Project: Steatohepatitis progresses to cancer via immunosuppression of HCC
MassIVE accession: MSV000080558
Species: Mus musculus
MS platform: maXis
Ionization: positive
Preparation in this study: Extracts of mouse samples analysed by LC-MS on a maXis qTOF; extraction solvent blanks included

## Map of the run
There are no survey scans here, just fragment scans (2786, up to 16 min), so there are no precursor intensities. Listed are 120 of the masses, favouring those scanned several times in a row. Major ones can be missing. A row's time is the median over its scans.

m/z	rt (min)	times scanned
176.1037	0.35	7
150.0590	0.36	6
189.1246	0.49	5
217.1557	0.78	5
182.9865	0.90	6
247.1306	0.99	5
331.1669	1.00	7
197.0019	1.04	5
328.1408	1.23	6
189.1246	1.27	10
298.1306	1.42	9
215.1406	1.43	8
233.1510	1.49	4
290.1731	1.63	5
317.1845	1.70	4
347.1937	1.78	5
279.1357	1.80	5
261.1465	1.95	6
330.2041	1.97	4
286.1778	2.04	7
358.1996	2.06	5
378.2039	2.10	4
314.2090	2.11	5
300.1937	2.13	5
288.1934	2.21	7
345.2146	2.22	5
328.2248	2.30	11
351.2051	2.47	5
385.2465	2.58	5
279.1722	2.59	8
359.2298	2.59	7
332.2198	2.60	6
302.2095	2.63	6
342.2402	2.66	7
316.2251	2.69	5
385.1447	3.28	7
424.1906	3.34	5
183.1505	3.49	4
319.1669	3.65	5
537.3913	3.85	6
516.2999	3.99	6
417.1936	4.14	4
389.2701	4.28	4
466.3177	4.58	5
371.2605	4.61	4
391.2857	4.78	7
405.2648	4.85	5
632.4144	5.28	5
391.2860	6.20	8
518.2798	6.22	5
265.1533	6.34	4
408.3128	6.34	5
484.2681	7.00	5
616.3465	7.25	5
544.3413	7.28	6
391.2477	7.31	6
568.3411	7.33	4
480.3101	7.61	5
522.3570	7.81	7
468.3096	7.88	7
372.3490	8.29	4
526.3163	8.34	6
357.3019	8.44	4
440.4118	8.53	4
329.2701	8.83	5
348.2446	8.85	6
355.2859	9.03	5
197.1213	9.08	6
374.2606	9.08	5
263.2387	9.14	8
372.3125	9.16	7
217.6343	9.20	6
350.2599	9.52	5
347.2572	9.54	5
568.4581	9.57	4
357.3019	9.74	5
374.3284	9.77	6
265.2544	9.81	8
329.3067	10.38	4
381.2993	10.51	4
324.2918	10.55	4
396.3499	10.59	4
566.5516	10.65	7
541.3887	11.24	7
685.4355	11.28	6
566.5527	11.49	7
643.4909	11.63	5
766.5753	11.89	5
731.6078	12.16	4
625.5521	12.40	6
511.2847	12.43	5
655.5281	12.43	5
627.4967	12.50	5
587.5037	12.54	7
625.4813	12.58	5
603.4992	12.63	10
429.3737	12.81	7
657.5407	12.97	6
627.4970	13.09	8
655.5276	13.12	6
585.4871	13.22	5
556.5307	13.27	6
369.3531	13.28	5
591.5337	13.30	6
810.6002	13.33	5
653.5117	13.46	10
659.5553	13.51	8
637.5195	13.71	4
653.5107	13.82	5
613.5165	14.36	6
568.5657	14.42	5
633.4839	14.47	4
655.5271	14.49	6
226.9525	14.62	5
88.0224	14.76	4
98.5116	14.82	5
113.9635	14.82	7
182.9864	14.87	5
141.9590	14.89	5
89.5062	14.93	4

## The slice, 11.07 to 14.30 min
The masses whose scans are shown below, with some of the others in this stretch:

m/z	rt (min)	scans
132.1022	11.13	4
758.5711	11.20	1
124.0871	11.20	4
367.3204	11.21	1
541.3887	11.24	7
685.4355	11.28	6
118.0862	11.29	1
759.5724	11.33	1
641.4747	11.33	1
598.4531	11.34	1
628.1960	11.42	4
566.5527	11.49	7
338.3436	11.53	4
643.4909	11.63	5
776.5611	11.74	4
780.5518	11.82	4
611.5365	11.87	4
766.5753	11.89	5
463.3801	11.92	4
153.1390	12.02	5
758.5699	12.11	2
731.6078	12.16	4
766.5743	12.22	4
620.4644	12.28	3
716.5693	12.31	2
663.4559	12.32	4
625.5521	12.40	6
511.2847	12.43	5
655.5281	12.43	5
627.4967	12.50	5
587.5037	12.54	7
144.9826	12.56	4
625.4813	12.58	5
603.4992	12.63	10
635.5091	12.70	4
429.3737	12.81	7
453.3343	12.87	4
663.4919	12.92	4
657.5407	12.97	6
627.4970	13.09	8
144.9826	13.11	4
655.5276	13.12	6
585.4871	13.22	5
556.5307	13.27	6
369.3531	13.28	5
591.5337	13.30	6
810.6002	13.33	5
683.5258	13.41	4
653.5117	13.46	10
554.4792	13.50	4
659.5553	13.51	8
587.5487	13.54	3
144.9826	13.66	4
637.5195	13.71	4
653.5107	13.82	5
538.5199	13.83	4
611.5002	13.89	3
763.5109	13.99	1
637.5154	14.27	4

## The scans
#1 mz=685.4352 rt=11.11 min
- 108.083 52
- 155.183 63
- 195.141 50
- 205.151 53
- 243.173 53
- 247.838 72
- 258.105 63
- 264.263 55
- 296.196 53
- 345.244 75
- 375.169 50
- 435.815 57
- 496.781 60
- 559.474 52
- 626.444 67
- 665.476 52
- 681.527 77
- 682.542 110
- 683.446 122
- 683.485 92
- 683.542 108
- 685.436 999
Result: Ion formula probably C42H63NaO4P+. Another ion of the same compound would help confirm this.

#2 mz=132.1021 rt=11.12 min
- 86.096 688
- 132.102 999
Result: [M+H]+ of C6H13NO2; a weak lead is Leucine, CC(C)CC(N)C(=O)O or something close to it. This scan alone may not settle the call. (p = 0.60).
Peaks:
- m/z 86.096 C5H12N+ (CH2O2 lost)
- m/z 132.102 C6H14NO2+ precursor

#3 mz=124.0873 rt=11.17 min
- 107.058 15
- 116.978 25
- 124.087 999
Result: Composition C6H10N3+; not identified further. This scan alone may not settle the call.

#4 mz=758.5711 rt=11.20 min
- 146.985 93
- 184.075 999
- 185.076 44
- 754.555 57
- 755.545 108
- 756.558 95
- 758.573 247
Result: Ion C42H81NO8P+, likely [M+H]+ of C42H80NO8P; structure open. (p = 0.99).
Peaks:
- m/z 146.985 C4H4O4P+
- m/z 758.573 C42H81NO8P+ precursor

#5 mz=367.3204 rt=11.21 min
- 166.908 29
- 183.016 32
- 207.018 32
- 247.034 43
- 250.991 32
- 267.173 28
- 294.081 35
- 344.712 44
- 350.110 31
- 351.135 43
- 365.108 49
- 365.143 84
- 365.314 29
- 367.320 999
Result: Ion formula probably C21H44NaO3+. This scan alone may not settle the call.

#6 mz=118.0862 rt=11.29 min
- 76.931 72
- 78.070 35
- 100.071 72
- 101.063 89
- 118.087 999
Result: Composition C5H12NO2+; not identified further.

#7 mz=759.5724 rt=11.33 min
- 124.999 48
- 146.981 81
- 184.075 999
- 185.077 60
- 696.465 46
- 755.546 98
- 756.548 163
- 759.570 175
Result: Probably PC 34:2, C42H80NO8P, as [M+H]+. What was isolated is the M+1 isotope of that ion. (p = 0.79)

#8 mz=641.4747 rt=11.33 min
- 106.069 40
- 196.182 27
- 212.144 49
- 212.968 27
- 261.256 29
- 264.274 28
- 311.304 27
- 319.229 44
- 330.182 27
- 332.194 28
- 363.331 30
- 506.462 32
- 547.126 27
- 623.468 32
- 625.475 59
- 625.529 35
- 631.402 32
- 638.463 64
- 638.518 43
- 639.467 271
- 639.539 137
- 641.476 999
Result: Ion formula probably C40H65O6+. This scan alone may not settle the call.

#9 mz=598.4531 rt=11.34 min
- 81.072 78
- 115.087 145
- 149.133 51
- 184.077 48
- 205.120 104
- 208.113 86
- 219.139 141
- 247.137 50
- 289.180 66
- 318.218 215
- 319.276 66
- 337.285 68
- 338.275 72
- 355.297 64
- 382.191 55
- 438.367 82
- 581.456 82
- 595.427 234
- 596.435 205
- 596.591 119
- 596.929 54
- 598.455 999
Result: By mass alone: 149.133 C11H17+, 115.087 C5H11N2O+.

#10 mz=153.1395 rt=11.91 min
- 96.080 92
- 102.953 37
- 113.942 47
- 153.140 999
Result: Composition C9H17N2+; not identified further. (p = 0.92).
Peaks:
- m/z 96.080 C6H10N+ (C3H7N lost)
- m/z 153.140 C9H17N2+ precursor

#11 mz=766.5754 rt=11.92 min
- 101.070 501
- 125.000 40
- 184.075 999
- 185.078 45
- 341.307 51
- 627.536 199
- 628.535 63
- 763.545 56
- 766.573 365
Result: Level 3: PC O-36:5 | C44H80NO7P | [M+H]+.
Peaks:
- m/z 125.000 C2H6O4P+
- m/z 341.307 C21H41O3+
- m/z 627.536 C41H71O4+
- m/z 628.535 C40H70NO4+
- m/z 766.573 C44H81NO7P+ precursor

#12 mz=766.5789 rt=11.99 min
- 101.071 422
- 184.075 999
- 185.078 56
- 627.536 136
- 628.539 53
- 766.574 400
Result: Lipid: PC O-36:5 (C44H80NO7P, [M+H]+).
Peaks:
- m/z 627.536 C41H71O4+
- m/z 766.574 C44H81NO7P+ precursor

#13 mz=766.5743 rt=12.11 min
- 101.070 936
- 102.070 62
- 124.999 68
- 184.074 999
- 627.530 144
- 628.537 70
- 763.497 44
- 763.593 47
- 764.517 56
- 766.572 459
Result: Lipid: PC O-36:5 (C44H80NO7P, [M+H]+). Sum composition; the individual chains are not resolved.
Peaks:
- m/z 124.999 C2H6O4P+
- m/z 184.074 C5H15NO4P+
- m/z 766.572 C44H81NO7P+ precursor

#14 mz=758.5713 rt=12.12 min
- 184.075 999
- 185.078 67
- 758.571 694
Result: Lipid: PC 34:2 (C42H80NO8P, [M+H]+).

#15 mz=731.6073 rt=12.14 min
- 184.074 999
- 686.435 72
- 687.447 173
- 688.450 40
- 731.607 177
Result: Level 3: SM 36:1;O2 | C41H83N2O6P | [M+H]+. Sum composition; the individual chains are not resolved.
Peaks:
- m/z 184.074 C5H15NO4P+
- m/z 731.607 C41H84N2O6P+ precursor

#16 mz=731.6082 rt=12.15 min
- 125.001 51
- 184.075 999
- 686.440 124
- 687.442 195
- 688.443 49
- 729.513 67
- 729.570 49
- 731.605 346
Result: Fragments are those of a sphingomyelin. Mass fits SM 36:1;O2, C41H83N2O6P, as [M+H]+. Only the total of carbons and double bonds is known.
Peaks:
- m/z 125.001 C2H6O4P+
- m/z 731.605 C41H84N2O6P+ precursor

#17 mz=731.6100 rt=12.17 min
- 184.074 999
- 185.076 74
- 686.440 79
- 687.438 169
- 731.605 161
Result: sphingomyelin; SM 36:1;O2; C41H83N2O6P; [M+H]+.
Peaks:
- m/z 184.074 C5H15NO4P+
- m/z 731.605 C41H84N2O6P+ precursor

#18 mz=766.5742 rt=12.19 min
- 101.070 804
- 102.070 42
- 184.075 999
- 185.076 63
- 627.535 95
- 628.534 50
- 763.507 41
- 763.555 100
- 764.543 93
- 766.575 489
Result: [M+H]+ of PC O-36:5, C44H80NO7P (rule-based lipid annotation).
Peaks:
- m/z 627.535 C41H71O4+
- m/z 628.534 C40H70NO4+
- m/z 766.575 C44H81NO7P+ precursor

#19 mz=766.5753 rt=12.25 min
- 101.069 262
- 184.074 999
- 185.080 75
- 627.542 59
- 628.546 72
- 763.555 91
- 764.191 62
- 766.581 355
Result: Lipid: PC O-36:5 (C44H80NO7P, [M+H]+). Sum composition; the individual chains are not resolved.
Peaks:
- m/z 184.074 C5H15NO4P+
- m/z 766.581 C44H81NO7P+ precursor

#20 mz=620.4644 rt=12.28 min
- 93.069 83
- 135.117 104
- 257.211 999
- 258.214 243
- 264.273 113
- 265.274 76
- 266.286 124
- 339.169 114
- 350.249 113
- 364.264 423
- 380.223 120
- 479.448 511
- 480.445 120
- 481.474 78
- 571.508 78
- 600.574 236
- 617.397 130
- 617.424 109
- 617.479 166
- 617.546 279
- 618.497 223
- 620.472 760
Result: Ion C33H67NO7P+, likely [M+H]+ of C33H66NO7P; structure open. (p = 0.94).
Peaks:
- m/z 93.069 C7H9+
- m/z 135.117 C10H15+
- m/z 257.211 C15H29O3+
- m/z 266.286 C18H36N+
- m/z 350.249 C17H37NO4P+
- m/z 364.264 C18H39NO4P+
- m/z 380.223 C17H35NO6P+
- m/z 479.448 C31H59O3+
- m/z 480.445 C30H58NO3+
- m/z 620.472 C33H67NO7P+ precursor

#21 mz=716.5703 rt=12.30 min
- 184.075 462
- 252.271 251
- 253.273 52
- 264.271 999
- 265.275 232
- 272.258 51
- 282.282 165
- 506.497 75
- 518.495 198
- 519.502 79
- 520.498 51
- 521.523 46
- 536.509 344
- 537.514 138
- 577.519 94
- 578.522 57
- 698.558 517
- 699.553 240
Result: Tentative: HexCer 34:1;O3 (C40H77NO9, [M+H]+).
Peaks:
- m/z 184.075 C12H10NO+
- m/z 252.271 C17H34N+
- m/z 264.271 C18H34N+
- m/z 282.282 C18H36NO+
- m/z 506.497 C33H64NO2+
- m/z 536.509 C34H66NO3+

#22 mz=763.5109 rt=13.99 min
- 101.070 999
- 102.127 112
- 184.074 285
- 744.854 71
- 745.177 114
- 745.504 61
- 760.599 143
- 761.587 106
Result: By mass alone: 102.127 C6H16N+, 101.070 C4H9N2O+.

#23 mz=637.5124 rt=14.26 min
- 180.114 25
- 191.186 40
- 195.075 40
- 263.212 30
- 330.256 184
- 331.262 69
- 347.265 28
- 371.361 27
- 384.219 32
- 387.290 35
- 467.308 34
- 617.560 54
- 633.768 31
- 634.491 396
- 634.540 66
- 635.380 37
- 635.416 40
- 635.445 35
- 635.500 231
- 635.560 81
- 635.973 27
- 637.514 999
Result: Ion formula probably C40H70NaO4+. Another ion of the same compound would help confirm this.

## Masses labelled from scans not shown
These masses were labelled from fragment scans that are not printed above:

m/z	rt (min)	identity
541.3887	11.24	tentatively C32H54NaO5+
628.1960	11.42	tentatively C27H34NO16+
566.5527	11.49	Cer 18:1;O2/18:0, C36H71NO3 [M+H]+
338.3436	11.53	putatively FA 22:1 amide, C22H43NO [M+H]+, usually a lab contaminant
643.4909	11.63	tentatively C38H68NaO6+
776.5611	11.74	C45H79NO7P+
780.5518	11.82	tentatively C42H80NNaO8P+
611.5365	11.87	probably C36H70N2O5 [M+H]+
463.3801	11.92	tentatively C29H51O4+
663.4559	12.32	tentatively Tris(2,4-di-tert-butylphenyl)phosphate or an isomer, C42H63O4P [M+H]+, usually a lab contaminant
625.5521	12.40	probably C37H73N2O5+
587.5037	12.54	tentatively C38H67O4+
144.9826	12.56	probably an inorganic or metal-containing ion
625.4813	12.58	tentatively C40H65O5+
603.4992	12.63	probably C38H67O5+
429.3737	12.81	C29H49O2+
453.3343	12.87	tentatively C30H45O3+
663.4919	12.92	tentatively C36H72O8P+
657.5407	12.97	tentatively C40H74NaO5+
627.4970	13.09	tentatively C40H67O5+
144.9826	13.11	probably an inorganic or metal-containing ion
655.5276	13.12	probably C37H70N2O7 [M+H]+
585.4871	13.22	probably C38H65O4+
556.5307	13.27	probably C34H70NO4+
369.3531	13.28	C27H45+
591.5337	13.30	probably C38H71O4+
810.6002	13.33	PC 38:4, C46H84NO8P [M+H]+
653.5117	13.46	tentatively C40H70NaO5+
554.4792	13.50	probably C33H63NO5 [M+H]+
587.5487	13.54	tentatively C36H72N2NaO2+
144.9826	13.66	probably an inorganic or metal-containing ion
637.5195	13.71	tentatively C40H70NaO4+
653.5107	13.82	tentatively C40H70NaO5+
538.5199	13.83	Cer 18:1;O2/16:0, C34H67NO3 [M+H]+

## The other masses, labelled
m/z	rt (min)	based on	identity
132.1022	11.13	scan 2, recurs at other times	tentatively Leucine or an isomer, C6H13NO2 [M+H]+ (perhaps background, or a peak's tail)
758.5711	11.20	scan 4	probably C42H80NO8P [M+H]+
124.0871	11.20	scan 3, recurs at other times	probably C6H10N3+ (perhaps background, or a peak's tail)
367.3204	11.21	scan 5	tentatively C21H44NaO3+
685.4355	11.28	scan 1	tentatively C42H63NaO4P+
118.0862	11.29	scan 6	probably C5H12NO2+
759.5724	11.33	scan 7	perhaps an isotope peak of C42H81NO8P+
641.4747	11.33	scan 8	tentatively C40H65O6+
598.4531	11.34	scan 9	not assigned
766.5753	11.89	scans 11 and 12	PC O-36:5, C44H80NO7P [M+H]+
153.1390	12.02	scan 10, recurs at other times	C9H17N2+ (perhaps background, or a peak's tail)
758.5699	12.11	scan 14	PC 34:2, C42H80NO8P [M+H]+
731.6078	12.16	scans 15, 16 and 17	SM 36:1;O2, C41H83N2O6P [M+H]+
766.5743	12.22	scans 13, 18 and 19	PC O-36:5, C44H80NO7P [M+H]+
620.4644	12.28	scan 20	probably C33H66NO7P [M+H]+
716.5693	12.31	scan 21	tentatively HexCer 34:1;O3 or an isomer, C40H77NO9 [M+H]+
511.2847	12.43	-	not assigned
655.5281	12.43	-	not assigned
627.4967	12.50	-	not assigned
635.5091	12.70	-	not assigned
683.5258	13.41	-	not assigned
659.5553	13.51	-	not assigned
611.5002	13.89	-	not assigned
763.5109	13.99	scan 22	not assigned
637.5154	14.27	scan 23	tentatively C40H70NaO4+